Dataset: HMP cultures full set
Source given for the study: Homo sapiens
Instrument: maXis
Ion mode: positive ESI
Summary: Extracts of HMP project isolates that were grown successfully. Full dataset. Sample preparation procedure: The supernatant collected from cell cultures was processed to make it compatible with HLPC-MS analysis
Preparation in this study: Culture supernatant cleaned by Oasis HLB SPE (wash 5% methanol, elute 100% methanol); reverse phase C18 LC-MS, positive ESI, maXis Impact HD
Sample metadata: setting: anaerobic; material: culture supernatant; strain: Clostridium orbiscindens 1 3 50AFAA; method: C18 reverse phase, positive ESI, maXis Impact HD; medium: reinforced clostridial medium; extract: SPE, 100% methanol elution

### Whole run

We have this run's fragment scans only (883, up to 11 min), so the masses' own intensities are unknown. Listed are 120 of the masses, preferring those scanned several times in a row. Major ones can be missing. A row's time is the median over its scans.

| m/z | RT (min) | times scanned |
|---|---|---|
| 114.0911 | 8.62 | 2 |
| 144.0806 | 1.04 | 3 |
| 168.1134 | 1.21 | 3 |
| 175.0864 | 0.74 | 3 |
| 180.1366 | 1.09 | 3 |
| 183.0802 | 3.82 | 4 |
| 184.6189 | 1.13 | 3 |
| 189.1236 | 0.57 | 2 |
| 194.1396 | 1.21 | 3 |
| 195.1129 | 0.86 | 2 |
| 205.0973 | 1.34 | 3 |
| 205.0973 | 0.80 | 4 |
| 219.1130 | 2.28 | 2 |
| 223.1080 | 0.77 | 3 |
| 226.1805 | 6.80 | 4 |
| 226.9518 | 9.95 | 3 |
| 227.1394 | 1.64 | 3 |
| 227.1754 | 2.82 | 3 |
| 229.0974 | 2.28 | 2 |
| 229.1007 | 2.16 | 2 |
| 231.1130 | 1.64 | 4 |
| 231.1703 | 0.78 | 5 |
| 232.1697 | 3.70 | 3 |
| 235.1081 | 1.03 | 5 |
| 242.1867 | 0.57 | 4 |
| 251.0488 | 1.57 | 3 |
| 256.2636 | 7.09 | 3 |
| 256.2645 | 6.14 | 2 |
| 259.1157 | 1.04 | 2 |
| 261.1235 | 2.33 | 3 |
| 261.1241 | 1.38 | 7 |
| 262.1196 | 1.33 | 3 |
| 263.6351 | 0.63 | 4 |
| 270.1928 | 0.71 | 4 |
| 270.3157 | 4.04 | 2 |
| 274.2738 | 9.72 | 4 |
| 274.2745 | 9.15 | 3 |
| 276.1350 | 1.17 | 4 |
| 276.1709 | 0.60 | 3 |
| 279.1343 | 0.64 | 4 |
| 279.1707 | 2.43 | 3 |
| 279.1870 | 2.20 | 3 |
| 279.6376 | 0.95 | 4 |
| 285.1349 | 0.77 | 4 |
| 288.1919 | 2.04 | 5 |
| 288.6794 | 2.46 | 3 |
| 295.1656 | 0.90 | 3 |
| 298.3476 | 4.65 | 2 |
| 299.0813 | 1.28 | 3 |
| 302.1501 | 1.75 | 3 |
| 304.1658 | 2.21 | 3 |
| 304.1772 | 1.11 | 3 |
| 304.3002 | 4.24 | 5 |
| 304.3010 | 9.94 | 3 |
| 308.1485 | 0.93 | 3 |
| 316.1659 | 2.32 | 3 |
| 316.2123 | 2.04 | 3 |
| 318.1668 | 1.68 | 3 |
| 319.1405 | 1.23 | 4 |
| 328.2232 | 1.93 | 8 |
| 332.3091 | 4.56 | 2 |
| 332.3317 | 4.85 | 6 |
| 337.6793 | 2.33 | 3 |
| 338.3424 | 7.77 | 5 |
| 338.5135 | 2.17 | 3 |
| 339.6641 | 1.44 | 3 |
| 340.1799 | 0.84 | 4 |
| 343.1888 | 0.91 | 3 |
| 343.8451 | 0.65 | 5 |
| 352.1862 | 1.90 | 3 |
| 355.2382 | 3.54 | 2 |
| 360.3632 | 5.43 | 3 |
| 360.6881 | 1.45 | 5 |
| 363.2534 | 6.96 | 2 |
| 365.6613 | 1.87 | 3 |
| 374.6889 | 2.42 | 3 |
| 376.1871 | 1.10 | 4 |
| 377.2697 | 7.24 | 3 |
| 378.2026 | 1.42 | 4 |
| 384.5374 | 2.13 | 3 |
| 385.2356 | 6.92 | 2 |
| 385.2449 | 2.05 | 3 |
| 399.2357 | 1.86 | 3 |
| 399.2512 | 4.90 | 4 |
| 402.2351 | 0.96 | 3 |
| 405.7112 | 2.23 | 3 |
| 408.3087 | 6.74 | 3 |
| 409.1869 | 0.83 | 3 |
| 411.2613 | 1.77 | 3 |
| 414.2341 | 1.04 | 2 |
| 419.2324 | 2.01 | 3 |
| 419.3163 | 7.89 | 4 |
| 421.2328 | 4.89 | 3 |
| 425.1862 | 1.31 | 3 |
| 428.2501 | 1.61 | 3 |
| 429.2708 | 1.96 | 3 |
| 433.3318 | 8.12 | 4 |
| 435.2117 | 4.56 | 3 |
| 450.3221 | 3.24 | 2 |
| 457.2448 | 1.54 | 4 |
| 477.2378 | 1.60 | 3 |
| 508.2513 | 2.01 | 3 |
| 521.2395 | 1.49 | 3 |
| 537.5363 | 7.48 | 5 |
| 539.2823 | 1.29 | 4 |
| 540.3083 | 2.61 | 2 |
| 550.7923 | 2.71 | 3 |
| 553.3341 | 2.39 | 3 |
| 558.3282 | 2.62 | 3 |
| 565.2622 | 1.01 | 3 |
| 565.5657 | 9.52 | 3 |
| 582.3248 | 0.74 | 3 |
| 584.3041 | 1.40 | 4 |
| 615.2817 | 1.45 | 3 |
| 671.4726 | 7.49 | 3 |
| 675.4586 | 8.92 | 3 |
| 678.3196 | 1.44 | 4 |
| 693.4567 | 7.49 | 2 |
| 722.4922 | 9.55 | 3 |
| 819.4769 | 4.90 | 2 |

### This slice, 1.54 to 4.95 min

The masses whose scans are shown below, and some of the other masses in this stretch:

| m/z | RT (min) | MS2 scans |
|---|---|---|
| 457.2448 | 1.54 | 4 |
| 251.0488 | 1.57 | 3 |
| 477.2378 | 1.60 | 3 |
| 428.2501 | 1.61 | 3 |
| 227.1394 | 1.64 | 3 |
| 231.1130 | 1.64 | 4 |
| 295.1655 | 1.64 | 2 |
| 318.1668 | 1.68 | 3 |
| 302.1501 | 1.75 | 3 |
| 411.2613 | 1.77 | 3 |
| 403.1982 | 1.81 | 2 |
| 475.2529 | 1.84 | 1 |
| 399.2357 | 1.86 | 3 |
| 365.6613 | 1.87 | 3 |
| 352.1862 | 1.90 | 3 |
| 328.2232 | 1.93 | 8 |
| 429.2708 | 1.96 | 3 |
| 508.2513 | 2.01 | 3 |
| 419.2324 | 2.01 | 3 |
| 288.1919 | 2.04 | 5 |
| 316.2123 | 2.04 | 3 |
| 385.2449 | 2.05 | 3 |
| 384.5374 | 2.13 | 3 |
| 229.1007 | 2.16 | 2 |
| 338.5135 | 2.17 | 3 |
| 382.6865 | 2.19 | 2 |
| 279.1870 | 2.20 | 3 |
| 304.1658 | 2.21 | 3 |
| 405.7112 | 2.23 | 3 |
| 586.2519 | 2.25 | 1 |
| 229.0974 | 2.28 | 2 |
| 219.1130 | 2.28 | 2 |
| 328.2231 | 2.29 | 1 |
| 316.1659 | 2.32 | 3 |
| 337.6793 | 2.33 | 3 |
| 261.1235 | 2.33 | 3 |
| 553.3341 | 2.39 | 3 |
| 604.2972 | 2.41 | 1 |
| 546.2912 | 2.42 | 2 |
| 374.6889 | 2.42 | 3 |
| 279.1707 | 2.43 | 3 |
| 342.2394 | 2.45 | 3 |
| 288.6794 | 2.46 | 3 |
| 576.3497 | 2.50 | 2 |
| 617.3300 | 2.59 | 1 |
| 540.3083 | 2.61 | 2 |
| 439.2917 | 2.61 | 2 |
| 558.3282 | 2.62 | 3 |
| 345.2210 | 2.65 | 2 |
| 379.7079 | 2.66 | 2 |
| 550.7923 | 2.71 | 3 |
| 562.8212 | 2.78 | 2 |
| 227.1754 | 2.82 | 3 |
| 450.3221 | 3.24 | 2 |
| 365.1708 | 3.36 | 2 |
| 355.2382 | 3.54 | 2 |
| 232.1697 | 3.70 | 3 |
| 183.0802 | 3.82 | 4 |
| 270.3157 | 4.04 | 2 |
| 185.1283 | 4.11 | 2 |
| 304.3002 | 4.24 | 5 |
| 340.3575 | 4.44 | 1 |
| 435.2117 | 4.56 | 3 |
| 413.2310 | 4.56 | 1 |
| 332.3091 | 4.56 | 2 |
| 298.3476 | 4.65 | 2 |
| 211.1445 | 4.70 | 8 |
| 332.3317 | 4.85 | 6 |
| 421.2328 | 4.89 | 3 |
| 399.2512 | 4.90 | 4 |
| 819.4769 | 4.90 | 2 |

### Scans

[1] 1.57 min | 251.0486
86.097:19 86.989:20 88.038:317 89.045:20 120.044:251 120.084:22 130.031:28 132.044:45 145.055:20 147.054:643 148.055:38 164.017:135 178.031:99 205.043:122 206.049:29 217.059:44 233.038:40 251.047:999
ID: C11H11N2O3S+; most likely C11H10N2O3S as [M+H]+. No structure assigned. (p = 0.95).
Peaks:
- 88.038: C3H6NO2+ (C8H5NOS lost)
- 120.044: C7H6NO+ (C4H5NO2S lost)
- 130.031: C5H8NOS+ (C6H3NO2 lost)
- 132.044: C8H6NO+ (C3H5NO2S lost)
- 147.054: C8H7N2O+ (C3H4O2S lost)
- 178.031: C9H8NOS+ (C2H3NO2 lost)
- 251.047: C11H11N2O3S+ precursor
Candidates for C11H10N2O3S [M+H]+, with the chance of each:
- O=C(O)C1CSC2(N1)C(=O)Nc1ccccc12 0.26
- O=C(O)C1CSC2Nc3ccccc3C(=O)N21 (in silico) 0.09
- something else 0.65

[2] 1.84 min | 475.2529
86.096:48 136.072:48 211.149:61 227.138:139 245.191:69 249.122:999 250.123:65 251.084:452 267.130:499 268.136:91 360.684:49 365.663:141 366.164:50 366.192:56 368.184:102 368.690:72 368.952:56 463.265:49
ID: Composition C22H36N4NaO6+; not identified further. (p = 0.95).
Peaks:
- 86.096: C5H12N+
- 136.072: C6H11NNaO+
- 227.138: C11H19N2O3+
- 249.122: C13H17N2O3+
- 251.084: C20H11+
- 267.130: C11H20N2NaO4+

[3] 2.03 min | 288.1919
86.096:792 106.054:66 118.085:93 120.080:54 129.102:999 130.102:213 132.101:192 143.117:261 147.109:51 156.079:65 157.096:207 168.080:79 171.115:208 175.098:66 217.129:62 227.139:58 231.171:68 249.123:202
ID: C13H26N3O4+; most likely C13H25N3O4 as [M+H]+. No structure assigned. (p = 0.91).
Peaks:
- 86.096: C5H12N+
- 118.085: C5H12NO2+ (C8H14N2O2 lost)
- 120.080: C8H10N+
- 129.102: C6H13N2O+ (C7H13NO3 lost)
- 132.101: C6H14NO2+ (C7H12N2O2 lost)
- 143.117: C7H15N2O+ (C6H11NO3 lost)
- 157.096: C7H13N2O2+ (C6H13NO2 lost)
- 227.139: C11H19N2O3+ (C2H7NO lost)
Candidates for C13H25N3O4 [M+H]+, with the chance of each:
- Gly-Val-Leu, CC(C)CC(NC(=O)C(NC(=O)CN)C(C)C)C(=O)O 0.10
- Gly-Leu-Val, CC(C)CC(NC(=O)CN)C(=O)NC(C(=O)O)C(C)C 0.08
- Leu-Gly-Val, CC(C)CC(N)C(=O)NCC(=O)NC(C(=O)O)C(C)C 0.07
- Gly-Ile-Val, CCC(C)C(NC(=O)CN)C(=O)NC(C(=O)O)C(C)C 0.06
- Gly-Val-Ile, CCC(C)C(NC(=O)C(NC(=O)CN)C(C)C)C(=O)O 0.05
- something else 0.64

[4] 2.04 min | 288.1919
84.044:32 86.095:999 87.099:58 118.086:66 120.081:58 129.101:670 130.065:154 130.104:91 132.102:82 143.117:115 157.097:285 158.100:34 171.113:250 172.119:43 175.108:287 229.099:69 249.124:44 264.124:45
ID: C13H26N3O4+; most likely C13H25N3O4 as [M+H]+. No structure assigned. (p = 0.97).
Peaks:
- 86.095: C5H12N+
- 118.086: C5H12NO2+ (C8H14N2O2 lost)
- 120.081: C8H10N+
- 129.101: C6H13N2O+ (C7H13NO3 lost)
- 130.065: C9H8N+
- 132.102: C6H14NO2+ (C7H12N2O2 lost)
- 143.117: C7H15N2O+ (C6H11NO3 lost)
- 157.097: C7H13N2O2+ (C6H13NO2 lost)
- 171.113: C8H15N2O2+ (C5H11NO2 lost)
Candidates for C13H25N3O4 [M+H]+, with the chance of each:
- Gly-Val-Leu, CC(C)CC(NC(=O)C(NC(=O)CN)C(C)C)C(=O)O 0.10
- Gly-Leu-Val, CC(C)CC(NC(=O)CN)C(=O)NC(C(=O)O)C(C)C 0.08
- Leu-Gly-Val, CC(C)CC(N)C(=O)NCC(=O)NC(C(=O)O)C(C)C 0.07
- Gly-Ile-Val, CCC(C)C(NC(=O)CN)C(=O)NC(C(=O)O)C(C)C 0.06
- Gly-Val-Ile, CCC(C)C(NC(=O)C(NC(=O)CN)C(C)C)C(=O)O 0.05
- something else 0.64

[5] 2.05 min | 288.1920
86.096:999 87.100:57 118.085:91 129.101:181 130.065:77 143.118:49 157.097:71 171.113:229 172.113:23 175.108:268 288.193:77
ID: C13H26N3O4+; most likely C13H25N3O4 as [M+H]+. No structure assigned. (p = 0.99).
Peaks:
- 86.096: C5H12N+
- 118.085: C5H12NO2+ (C8H14N2O2 lost)
- 129.101: C6H13N2O+ (C7H13NO3 lost)
- 130.065: C9H8N+
- 143.118: C7H15N2O+ (C6H11NO3 lost)
- 157.097: C7H13N2O2+ (C6H13NO2 lost)
- 171.113: C8H15N2O2+ (C5H11NO2 lost)
- 175.108: C7H15N2O3+ (C6H11NO lost)
- 288.193: C13H26N3O4+ precursor
Candidates for C13H25N3O4 [M+H]+, with the chance of each:
- Gly-Val-Leu, CC(C)CC(NC(=O)C(NC(=O)CN)C(C)C)C(=O)O 0.10
- Gly-Leu-Val, CC(C)CC(NC(=O)CN)C(=O)NC(C(=O)O)C(C)C 0.08
- Leu-Gly-Val, CC(C)CC(N)C(=O)NCC(=O)NC(C(=O)O)C(C)C 0.07
- Gly-Ile-Val, CCC(C)C(NC(=O)CN)C(=O)NC(C(=O)O)C(C)C 0.06
- Gly-Val-Ile, CCC(C)C(NC(=O)C(NC(=O)CN)C(C)C)C(=O)O 0.05
- something else 0.64

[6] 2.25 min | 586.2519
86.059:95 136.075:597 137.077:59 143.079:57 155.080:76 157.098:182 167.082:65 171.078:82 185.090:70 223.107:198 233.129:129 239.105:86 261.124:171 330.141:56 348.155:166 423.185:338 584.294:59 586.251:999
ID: Small ions: 86.059 C4H8NO+.

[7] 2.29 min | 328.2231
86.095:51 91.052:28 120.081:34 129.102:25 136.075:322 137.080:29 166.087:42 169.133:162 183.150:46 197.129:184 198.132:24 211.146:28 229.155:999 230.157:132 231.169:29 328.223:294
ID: C16H30N3O4+; most likely C16H29N3O4 as [M+H]+. No structure assigned. (p = 1.00). Class: Carboxylic acids and derivatives.
Peaks:
- 86.095: C5H12N+
- 136.075: C8H10NO+ (C8H20N2O3 lost)
- 169.133: C9H17N2O+ (C7H13NO3 lost)
- 229.155: C11H21N2O3+ (C5H9NO lost)
- 328.223: C16H30N3O4+ precursor
Candidates for C16H29N3O4 [M+H]+, with the chance of each:
- Diprotin B, CC(C)CC(NC(=O)C1CCCN1C(=O)C(N)C(C)C)C(=O)O 0.44
- CCC(C)C(NC(=O)C1CCCN1C(=O)C(N)C(C)C)C(=O)O 0.30
- something else 0.26

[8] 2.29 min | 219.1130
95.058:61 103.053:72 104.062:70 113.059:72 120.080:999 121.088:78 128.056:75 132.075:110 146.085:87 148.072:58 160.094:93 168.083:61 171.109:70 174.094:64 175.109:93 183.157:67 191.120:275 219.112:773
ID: C12H15N2O2+; most likely C12H14N2O2 as [M+H]+. No structure assigned. (p = 0.91).
Peaks:
- 103.053: C8H7+ (C4H8N2O2 lost)
- 113.059: C6H9O2+ (C6H6N2 lost)
- 120.080: C8H10N+ (C4H5NO2 lost)
- 219.112: C12H15N2O2+ precursor

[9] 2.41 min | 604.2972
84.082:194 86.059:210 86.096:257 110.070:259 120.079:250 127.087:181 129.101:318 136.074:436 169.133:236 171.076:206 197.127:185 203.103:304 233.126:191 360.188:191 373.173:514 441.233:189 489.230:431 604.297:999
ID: C29H42N5O9+; most likely C29H41N5O9 as [M+H]+. No structure assigned. (p = 0.94).
Peaks:
- 86.059: C4H8NO+
- 86.096: C5H12N+
- 110.070: C5H8N3+
- 127.087: C6H11N2O+
- 129.101: C6H13N2O+
- 136.074: C8H10NO+
- 169.133: C9H17N2O+
- 171.076: C7H11N2O3+
- 197.127: C10H17N2O2+
- 203.103: C8H15N2O4+
- 360.188: C16H28N2O7+•
- 441.233: C20H33N4O7+ (C9H9NO2 lost)
- 489.230: C24H33N4O7+ (C5H9NO2 lost)
- 604.297: C29H42N5O9+ precursor
Candidates for C29H41N5O9 [M+H]+, with the chance of each:
- beta-casochemotide-1, CC(C)C(NC(=O)C1CCCN1C(=O)C(N)Cc1ccc(O)cc1)C(=O)NC(CCC(=O)O)C(=O)N1CCCC1C(=O)O 0.53
- something else 0.47

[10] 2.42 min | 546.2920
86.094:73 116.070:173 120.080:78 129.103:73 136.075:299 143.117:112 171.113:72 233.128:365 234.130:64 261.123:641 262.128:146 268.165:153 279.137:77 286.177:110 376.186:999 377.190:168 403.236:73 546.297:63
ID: C27H40N5O7+; most likely C27H39N5O7 as [M+H]+. No structure assigned. (p = 0.98).
Peaks:
- 116.070: C5H10NO2+
- 120.080: C8H10N+
- 129.103: C6H13N2O+
- 136.075: C8H10NO+
- 143.117: C7H15N2O+
- 233.128: C13H17N2O2+
- 261.123: C14H17N2O3+
- 268.165: C13H22N3O3+
- 279.137: C19H19O2+
- 376.186: C19H26N3O5+ (C8H14N2O2 lost)
- 403.236: C26H31N2O2+
- 546.297: C27H40N5O7+ precursor
Candidates for C27H39N5O7 [M+H]+, with the chance of each:
- CC(N)C(=O)NC(C(=O)N1CCCC1C(=O)NC(Cc1ccc(O)cc1)C(=O)N1CCCC1C(=O)O)C(C)C 0.09
- CCC(C)C(NC(=O)CN)C(=O)N1CCCC1C(=O)NC(Cc1ccc(O)cc1)C(=O)N1CCCC1C(=O)O (in silico) 0.03
- something else 0.88

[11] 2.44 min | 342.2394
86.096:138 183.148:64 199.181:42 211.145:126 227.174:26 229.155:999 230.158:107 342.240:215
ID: Neutral formula C17H31N3O4 ([M+H]+); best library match diprotin A, SMILES CCC(C)C(N)C(=O)N1CCCC1C(=O)NC(C(=O)O)C(C)CC. Stereochemistry is not determined.
Peaks:
- 86.096: C5H12N+
- 183.148: C10H19N2O+ (C7H13NO3 lost)
- 342.240: C17H32N3O4+ precursor

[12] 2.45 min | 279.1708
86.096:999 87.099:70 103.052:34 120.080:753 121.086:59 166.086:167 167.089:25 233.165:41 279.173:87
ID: Tentative: H-Leu-Phe-OH (C15H22N2O3, [M+H]+), CC(C)CC(N)C(=O)NC(Cc1ccccc1)C(=O)O, or a close isomer.
Peaks:
- 86.096: C5H12N+ (C10H11NO3 lost)
- 120.080: C8H10N+ (C7H13NO3 lost)
- 166.086: C9H12NO2+ (C6H11NO lost)

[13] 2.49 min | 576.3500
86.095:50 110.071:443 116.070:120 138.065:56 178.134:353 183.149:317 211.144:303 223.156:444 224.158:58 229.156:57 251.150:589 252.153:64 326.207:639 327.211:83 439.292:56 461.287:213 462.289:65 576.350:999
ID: C28H46N7O6+; most likely C28H45N7O6 as [M+H]+. No structure assigned. (p = 0.99).
Peaks:
- 86.095: C5H12N+
- 110.071: C5H8N3+
- 116.070: C5H10NO2+
- 138.065: C6H8N3O+
- 178.134: C10H16N3+
- 183.149: C10H19N2O+
- 211.144: C11H19N2O2+
- 223.156: C13H21NO2+•
- 251.150: C12H19N4O2+
- 576.350: C28H46N7O6+ precursor
Candidates for C28H45N7O6 [M+H]+, with the chance of each:
- CC(C)CC(NC(=O)C1CCCN1C(=O)C(CC(C)C)NC(=O)C(N)Cc1cnc[nH]1)C(=O)N1CCCC1C(=O)O 0.13
- CCC(C)C(NC(=O)C1CCCN1C(=O)C(NC(=O)C(N)Cc1cnc[nH]1)C(C)CC)C(=O)N1CCCC1C(=O)O (in silico) 0.04
- CCC(C)C(NC(=O)C(N)Cc1cnc[nH]1)C(=O)N1CCCC1C(=O)NC(CC(C)C)C(=O)N1CCCC1C(=O)O (in silico) 0.03
- something else 0.80

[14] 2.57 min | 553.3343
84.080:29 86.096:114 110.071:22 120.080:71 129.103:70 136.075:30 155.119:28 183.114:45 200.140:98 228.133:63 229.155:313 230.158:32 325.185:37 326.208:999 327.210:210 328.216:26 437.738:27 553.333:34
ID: C26H45N6O7+; most likely C26H44N6O7 as [M+H]+. No structure assigned. (p = 0.96).
Peaks:
- 86.096: C5H12N+
- 120.080: C8H10N+
- 129.103: C6H13N2O+
- 228.133: C10H18N3O3+
- 229.155: C11H21N2O3+
- 553.333: C26H45N6O7+ precursor

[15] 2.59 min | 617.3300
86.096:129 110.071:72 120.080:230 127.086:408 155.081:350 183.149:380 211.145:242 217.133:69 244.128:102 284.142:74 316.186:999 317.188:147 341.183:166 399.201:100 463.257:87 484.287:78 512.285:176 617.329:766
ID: C30H45N6O8+; most likely C30H44N6O8 as [M+H]+. No structure assigned. (p = 0.95). Class: Polypeptides.
Peaks:
- 86.096: C5H12N+
- 110.071: C5H8N3+
- 120.080: C8H10N+
- 127.086: C6H11N2O+
- 155.081: C7H11N2O2+
- 183.149: C10H19N2O+
- 217.133: C13H17N2O+
- 244.128: C10H18N3O4+
- 284.142: C21H18N+
- 316.186: C14H26N3O5+
- 463.257: C28H35N2O4+ (C2H10N4O4 lost)
- 512.285: C27H38N5O5+ (C3H7NO3 lost)
- 617.329: C30H45N6O8+ precursor
Candidates for C30H44N6O8 [M+H]+, with the chance of each:
- CC(C)CC(NC(=O)C1CCCN1C(=O)C(Cc1ccccc1)NC(=O)C1CCCN1C(=O)CN)C(=O)NC(CO)C(=O)O (in silico) 0.08
- CCC(C)C(NC(=O)C1CCCN1C(=O)C(Cc1ccccc1)NC(=O)C1CCCN1C(=O)CN)C(=O)NC(CO)C(=O)O (in silico) 0.08
- something else 0.84

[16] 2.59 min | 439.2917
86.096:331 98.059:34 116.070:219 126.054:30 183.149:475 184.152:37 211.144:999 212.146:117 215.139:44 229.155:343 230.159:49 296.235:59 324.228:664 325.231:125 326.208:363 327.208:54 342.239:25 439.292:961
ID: C22H39N4O5+; most likely C22H38N4O5 as [M+H]+. No structure assigned. (p = 0.98).
Peaks:
- 86.096: C5H12N+
- 116.070: C5H10NO2+
- 183.149: C10H19N2O+
- 211.144: C11H19N2O2+
- 215.139: C10H19N2O3+
- 296.235: C21H30N+
- 439.292: C22H39N4O5+ precursor
Candidates for C22H38N4O5 [M+H]+, with the chance of each:
- CC(C)CC(N)C(=O)N1CCCC1C(=O)NC(CC(C)C)C(=O)N1CCCC1C(=O)O (in silico) 0.07
- CCC(C)C(N)C(=O)N1CCCC1C(=O)NC(CC(C)C)C(=O)N1CCCC1C(=O)O (in silico) 0.04
- CCC(C)C(NC(=O)C1CCCN1C(=O)C(N)CC(C)C)C(=O)N1CCCC1C(=O)O (in silico) 0.03
- something else 0.86

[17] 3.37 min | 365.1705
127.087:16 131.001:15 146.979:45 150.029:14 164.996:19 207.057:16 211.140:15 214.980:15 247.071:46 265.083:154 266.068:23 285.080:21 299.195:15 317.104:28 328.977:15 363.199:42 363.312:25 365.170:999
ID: Tentative composition C14H31NaO7P+.

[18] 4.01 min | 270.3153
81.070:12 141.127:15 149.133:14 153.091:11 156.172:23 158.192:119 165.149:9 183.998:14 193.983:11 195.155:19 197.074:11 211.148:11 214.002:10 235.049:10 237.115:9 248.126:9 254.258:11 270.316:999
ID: Tentative composition C18H40N+.

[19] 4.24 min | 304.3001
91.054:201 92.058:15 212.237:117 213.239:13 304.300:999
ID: [M]+ of C21H38N: Benzododecinium, CCCCCCCCCCCC[N+](C)(C)Cc1ccccc1, or an isomer much like it. (p = 0.96).
Peaks:
- 91.054: C7H7+
- 212.237: C14H30N+ (C7H8 lost)
- 304.300: C21H38N+ precursor
Candidates for C21H38N [M]+, with the chance of each:
- Benzododecinium, CCCCCCCCCCCC[N+](C)(C)Cc1ccccc1 0.48
- something else 0.52

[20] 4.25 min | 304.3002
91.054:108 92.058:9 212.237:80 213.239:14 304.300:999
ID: [M]+ of C21H38N: Benzododecinium, CCCCCCCCCCCC[N+](C)(C)Cc1ccccc1, or an isomer much like it. (p = 0.96).
Peaks:
- 91.054: C7H7+
- 212.237: C14H30N+ (C7H8 lost)
- 304.300: C21H38N+ precursor
Candidates for C21H38N [M]+, with the chance of each:
- Benzododecinium, CCCCCCCCCCCC[N+](C)(C)Cc1ccccc1 0.48
- something else 0.52

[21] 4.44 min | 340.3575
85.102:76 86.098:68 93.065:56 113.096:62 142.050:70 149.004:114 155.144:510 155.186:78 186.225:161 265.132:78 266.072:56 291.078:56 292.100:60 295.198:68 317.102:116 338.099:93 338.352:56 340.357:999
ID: Small ions: 113.096 C7H13O+.

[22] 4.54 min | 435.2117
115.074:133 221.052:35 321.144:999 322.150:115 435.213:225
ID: C18H37NaO8P+; most likely C18H37O8P as [M+Na]+. No structure assigned. (p = 0.96).
Peaks:
- 115.074: C6H11O2+
- 321.144: C14H26O6P+
- 435.213: C18H37NaO8P+ precursor
Candidates for C18H37O8P [M+Na]+, with the chance of each:
- bis(2-butoxyethyl) 2-(4-oxobutoxy)ethyl phosphate, CCCCOCCOP(=O)(OCCOCCCC)OCCOCCCC=O 0.11
- CCCCOCCOP(=O)(OCCOCCCC)OCCOC(=O)CCC (in silico) 0.08
- CCCCOCCOP(=O)(OCCOCCCC)OCCOC(=O)C(C)C (in silico) 0.03
- something else 0.78

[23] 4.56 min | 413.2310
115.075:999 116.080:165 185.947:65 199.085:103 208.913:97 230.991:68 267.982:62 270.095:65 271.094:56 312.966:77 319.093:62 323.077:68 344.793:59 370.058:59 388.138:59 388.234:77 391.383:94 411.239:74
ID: Appears at about the same time as scan 22, and the two masses fit one molecule, C18H37O8P, as [M+Na]+ there and [M+H]+ here. So this ion is probably C18H38O8P+.
Peaks:
- 115.075: C6H11O2+
- 271.094: C9H20O7P+ (C9H18O lost)

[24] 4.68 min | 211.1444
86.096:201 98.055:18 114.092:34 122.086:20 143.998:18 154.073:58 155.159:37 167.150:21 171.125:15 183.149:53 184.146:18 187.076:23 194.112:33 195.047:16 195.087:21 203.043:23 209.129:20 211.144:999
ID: Composition C11H19N2O2+; not identified further. (p = 0.98).
Peaks:
- 86.096: C5H12N+ (C6H7NO2 lost)
- 154.073: C7H10N2O2+•
- 183.149: C10H19N2O+ (CO lost)
- 211.144: C11H19N2O2+ precursor
Candidates for C11H18N2O2 [M+H]+, with the chance of each:
- CCCCC1NC(=O)C2CCCN2C1=O 0.14
- Cyclo(proline-leucine), CC(C)CC1NC(=O)C2CCCN2C1=O 0.12
- something else 0.74

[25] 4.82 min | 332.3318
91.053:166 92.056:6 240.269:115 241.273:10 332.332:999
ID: [M]+ of C23H42N: Benzyl-dimethyl-tetradecylammonium, CCCCCCCCCCCCCC[N+](C)(C)Cc1ccccc1, or an isomer much like it. (p = 0.96). Class: Benzene and substituted derivatives.
Peaks:
- 91.053: C7H7+
- 332.332: C23H42N+ precursor

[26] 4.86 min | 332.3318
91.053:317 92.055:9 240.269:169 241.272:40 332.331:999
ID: [M]+ of C23H42N: Benzyl-dimethyl-tetradecylammonium, CCCCCCCCCCCCCC[N+](C)(C)Cc1ccccc1, or an isomer much like it. (p = 0.96). Class: Benzene and substituted derivatives.
Peaks:
- 91.053: C7H7+
- 332.331: C23H42N+ precursor

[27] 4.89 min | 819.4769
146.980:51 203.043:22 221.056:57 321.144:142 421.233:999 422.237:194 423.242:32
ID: Composition C36H78NaO14P2+; not identified further. (p = 0.99)

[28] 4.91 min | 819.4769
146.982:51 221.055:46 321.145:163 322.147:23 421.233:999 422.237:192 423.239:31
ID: Composition C36H78NaO14P2+; not identified further. (p = 0.99).
Peaks:
- 221.055: C6H15NaO5P+

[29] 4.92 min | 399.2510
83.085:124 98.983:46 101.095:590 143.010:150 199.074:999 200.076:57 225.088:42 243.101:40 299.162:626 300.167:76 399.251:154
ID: Likely Tri(butoxyethyl)phosphate, CCCCOCCOP(=O)(OCCOCCCC)OCCOCCCC (C18H39O7P, [M+H]+).

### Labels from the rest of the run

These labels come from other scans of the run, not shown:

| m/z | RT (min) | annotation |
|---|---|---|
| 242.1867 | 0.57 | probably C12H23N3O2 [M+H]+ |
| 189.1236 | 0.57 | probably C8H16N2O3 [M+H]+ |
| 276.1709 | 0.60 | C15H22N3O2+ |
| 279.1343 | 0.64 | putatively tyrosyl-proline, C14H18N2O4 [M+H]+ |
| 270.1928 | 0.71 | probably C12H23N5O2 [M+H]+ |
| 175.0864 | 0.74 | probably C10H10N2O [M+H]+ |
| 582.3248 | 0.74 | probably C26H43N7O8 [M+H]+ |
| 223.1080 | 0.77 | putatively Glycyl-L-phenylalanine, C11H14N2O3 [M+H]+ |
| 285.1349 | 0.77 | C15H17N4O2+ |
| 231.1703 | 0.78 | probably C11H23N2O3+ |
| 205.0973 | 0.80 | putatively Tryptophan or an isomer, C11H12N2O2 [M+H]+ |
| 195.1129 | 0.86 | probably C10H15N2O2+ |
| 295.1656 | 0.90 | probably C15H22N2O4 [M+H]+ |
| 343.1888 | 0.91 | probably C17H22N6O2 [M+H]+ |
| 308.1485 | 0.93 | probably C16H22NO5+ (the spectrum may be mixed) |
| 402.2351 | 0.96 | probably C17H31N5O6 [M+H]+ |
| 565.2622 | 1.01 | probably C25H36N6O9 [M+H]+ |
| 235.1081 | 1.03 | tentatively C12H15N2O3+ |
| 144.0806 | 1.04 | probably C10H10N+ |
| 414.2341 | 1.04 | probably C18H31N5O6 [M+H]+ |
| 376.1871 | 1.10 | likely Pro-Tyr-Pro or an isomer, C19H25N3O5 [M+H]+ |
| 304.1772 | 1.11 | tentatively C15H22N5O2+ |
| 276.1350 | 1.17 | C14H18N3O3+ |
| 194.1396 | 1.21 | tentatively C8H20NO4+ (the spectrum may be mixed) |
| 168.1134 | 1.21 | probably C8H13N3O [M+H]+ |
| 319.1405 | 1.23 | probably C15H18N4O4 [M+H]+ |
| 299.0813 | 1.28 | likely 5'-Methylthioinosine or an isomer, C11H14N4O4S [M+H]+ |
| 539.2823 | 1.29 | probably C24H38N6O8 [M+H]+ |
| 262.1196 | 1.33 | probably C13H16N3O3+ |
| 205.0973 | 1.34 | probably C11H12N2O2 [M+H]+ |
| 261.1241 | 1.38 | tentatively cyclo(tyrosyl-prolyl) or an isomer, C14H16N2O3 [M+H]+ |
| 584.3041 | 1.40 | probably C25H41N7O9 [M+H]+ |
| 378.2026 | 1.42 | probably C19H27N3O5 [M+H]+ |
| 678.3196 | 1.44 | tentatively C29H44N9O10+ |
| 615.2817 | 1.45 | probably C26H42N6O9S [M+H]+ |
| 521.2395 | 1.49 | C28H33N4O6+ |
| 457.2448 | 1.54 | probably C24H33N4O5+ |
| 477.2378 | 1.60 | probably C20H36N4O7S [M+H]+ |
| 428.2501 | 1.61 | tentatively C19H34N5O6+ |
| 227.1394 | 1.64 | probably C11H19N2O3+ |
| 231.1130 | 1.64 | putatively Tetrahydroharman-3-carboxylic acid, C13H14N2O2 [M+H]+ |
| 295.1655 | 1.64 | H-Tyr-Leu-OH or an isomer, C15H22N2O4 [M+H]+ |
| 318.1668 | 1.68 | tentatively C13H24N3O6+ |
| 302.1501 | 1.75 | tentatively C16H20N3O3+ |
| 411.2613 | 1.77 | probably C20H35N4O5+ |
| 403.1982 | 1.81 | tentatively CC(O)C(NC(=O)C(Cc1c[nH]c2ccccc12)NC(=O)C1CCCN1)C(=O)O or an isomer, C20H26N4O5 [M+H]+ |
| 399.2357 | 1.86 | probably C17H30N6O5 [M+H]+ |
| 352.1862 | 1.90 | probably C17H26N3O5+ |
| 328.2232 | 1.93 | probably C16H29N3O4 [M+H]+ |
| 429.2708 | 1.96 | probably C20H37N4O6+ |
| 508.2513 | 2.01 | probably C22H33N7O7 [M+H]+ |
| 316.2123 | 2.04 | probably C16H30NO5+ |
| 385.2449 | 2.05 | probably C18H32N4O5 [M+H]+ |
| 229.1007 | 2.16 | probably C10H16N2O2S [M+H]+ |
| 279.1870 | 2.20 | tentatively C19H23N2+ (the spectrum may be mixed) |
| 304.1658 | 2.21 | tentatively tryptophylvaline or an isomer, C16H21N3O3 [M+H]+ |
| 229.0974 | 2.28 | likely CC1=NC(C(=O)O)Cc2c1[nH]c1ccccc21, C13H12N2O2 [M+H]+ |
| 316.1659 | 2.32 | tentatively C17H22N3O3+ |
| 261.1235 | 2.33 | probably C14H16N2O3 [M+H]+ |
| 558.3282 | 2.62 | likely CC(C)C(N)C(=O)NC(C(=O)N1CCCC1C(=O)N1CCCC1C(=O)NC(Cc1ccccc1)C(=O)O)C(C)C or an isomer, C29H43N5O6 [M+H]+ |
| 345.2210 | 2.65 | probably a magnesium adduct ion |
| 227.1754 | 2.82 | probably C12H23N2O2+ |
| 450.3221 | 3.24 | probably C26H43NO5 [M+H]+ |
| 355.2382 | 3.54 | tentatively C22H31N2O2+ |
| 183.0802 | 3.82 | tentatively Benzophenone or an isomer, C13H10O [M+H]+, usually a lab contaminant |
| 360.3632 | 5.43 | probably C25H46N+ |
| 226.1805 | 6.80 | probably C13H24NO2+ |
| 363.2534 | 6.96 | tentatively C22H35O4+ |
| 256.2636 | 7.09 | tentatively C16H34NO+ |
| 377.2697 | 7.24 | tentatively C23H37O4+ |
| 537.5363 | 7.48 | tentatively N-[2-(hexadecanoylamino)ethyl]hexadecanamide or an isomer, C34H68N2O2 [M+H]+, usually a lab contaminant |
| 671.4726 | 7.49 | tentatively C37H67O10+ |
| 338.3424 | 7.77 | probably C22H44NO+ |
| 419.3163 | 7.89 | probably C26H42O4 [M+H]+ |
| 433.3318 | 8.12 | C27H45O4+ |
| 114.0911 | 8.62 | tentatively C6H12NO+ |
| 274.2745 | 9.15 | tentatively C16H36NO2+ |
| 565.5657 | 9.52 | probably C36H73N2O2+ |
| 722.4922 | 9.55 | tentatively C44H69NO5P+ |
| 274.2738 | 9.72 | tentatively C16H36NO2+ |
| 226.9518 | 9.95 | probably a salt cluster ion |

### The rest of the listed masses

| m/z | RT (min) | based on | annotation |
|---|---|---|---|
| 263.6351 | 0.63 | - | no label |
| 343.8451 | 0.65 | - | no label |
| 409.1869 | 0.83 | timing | probably [2M+H]+ of the molecule that gives 205.0973 (putatively Tryptophan or an isomer) |
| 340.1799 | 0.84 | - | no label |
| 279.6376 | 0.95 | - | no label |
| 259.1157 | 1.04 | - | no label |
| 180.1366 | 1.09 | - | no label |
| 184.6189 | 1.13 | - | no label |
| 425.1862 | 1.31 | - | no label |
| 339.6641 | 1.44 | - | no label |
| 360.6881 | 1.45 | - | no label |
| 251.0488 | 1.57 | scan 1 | probably C11H10N2O3S [M+H]+ |
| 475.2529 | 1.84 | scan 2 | C22H36N4NaO6+ |
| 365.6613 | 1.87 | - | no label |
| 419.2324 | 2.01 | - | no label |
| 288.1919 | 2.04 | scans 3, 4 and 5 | probably C13H25N3O4 [M+H]+ |
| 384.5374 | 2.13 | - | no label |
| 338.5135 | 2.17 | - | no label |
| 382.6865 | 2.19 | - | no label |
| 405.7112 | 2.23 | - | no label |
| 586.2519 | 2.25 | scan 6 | no label |
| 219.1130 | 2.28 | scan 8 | probably C12H14N2O2 [M+H]+ |
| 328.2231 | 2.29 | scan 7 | probably C16H29N3O4 [M+H]+ |
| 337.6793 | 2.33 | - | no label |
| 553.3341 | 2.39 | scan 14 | probably C26H44N6O7 [M+H]+ |
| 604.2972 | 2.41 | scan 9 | probably C29H41N5O9 [M+H]+ |
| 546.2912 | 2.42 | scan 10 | probably C27H39N5O7 [M+H]+ |
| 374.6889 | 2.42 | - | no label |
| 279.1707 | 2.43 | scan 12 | tentatively H-Leu-Phe-OH or an isomer, C15H22N2O3 [M+H]+ |
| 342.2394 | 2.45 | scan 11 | putatively diprotin A or an isomer, C17H31N3O4 [M+H]+ |
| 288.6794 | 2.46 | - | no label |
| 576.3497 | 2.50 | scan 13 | probably C28H45N7O6 [M+H]+ |
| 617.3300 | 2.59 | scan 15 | probably C30H44N6O8 [M+H]+ |
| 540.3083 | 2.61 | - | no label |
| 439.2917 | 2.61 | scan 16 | probably C22H38N4O5 [M+H]+ |
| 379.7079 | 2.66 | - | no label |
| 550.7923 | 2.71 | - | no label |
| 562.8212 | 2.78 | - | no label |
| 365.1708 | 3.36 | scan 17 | tentatively C14H31NaO7P+ |
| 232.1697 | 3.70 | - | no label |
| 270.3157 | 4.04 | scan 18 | tentatively C18H40N+ |
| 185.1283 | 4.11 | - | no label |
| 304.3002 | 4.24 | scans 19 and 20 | Benzododecinium or an isomer, C21H38N [M]+, usually a lab contaminant |
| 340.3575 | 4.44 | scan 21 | no label |
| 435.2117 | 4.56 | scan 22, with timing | probably [M+Na]+ of the molecule that gives 413.2310 (C18H37O8P) |
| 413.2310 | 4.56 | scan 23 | probably C18H37O8P [M+H]+ |
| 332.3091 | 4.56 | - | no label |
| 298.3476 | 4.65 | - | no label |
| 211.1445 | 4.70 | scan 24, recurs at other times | C11H19N2O2+ (perhaps background, or a peak's tail) |
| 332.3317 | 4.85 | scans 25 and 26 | Benzyl-dimethyl-tetradecylammonium or an isomer, C23H42N [M]+, usually a lab contaminant |
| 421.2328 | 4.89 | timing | probably [M+Na]+ of the molecule that gives 399.2512 (likely Tri(butoxyethyl)phosphate), usually a lab contaminant |
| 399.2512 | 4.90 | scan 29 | likely Tri(butoxyethyl)phosphate, C18H39O7P [M+H]+, usually a lab contaminant |
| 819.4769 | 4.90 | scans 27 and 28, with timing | probably [2M+Na]+ of the molecule that gives 399.2512 (likely Tri(butoxyethyl)phosphate), usually a lab contaminant |
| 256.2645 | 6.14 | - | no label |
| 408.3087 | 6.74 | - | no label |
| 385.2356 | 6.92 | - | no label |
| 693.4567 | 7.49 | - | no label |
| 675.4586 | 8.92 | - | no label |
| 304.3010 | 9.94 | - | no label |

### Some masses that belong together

- At 0.80 min, 2 masses probably come from one molecule, putatively Tryptophan or an isomer (C11H12N2O2): 205.0973 [M+H]+ and 409.1869 [2M+H]+.
- At 4.56 min, 2 masses probably come from one molecule, C18H37O8P: 413.2310 [M+H]+ and 435.2117 [M+Na]+.
- At 4.90 min, 3 masses probably come from one molecule, likely Tri(butoxyethyl)phosphate (C18H39O7P), usually a lab contaminant: 399.2512 [M+H]+, 421.2328 [M+Na]+ and 819.4769 [2M+Na]+.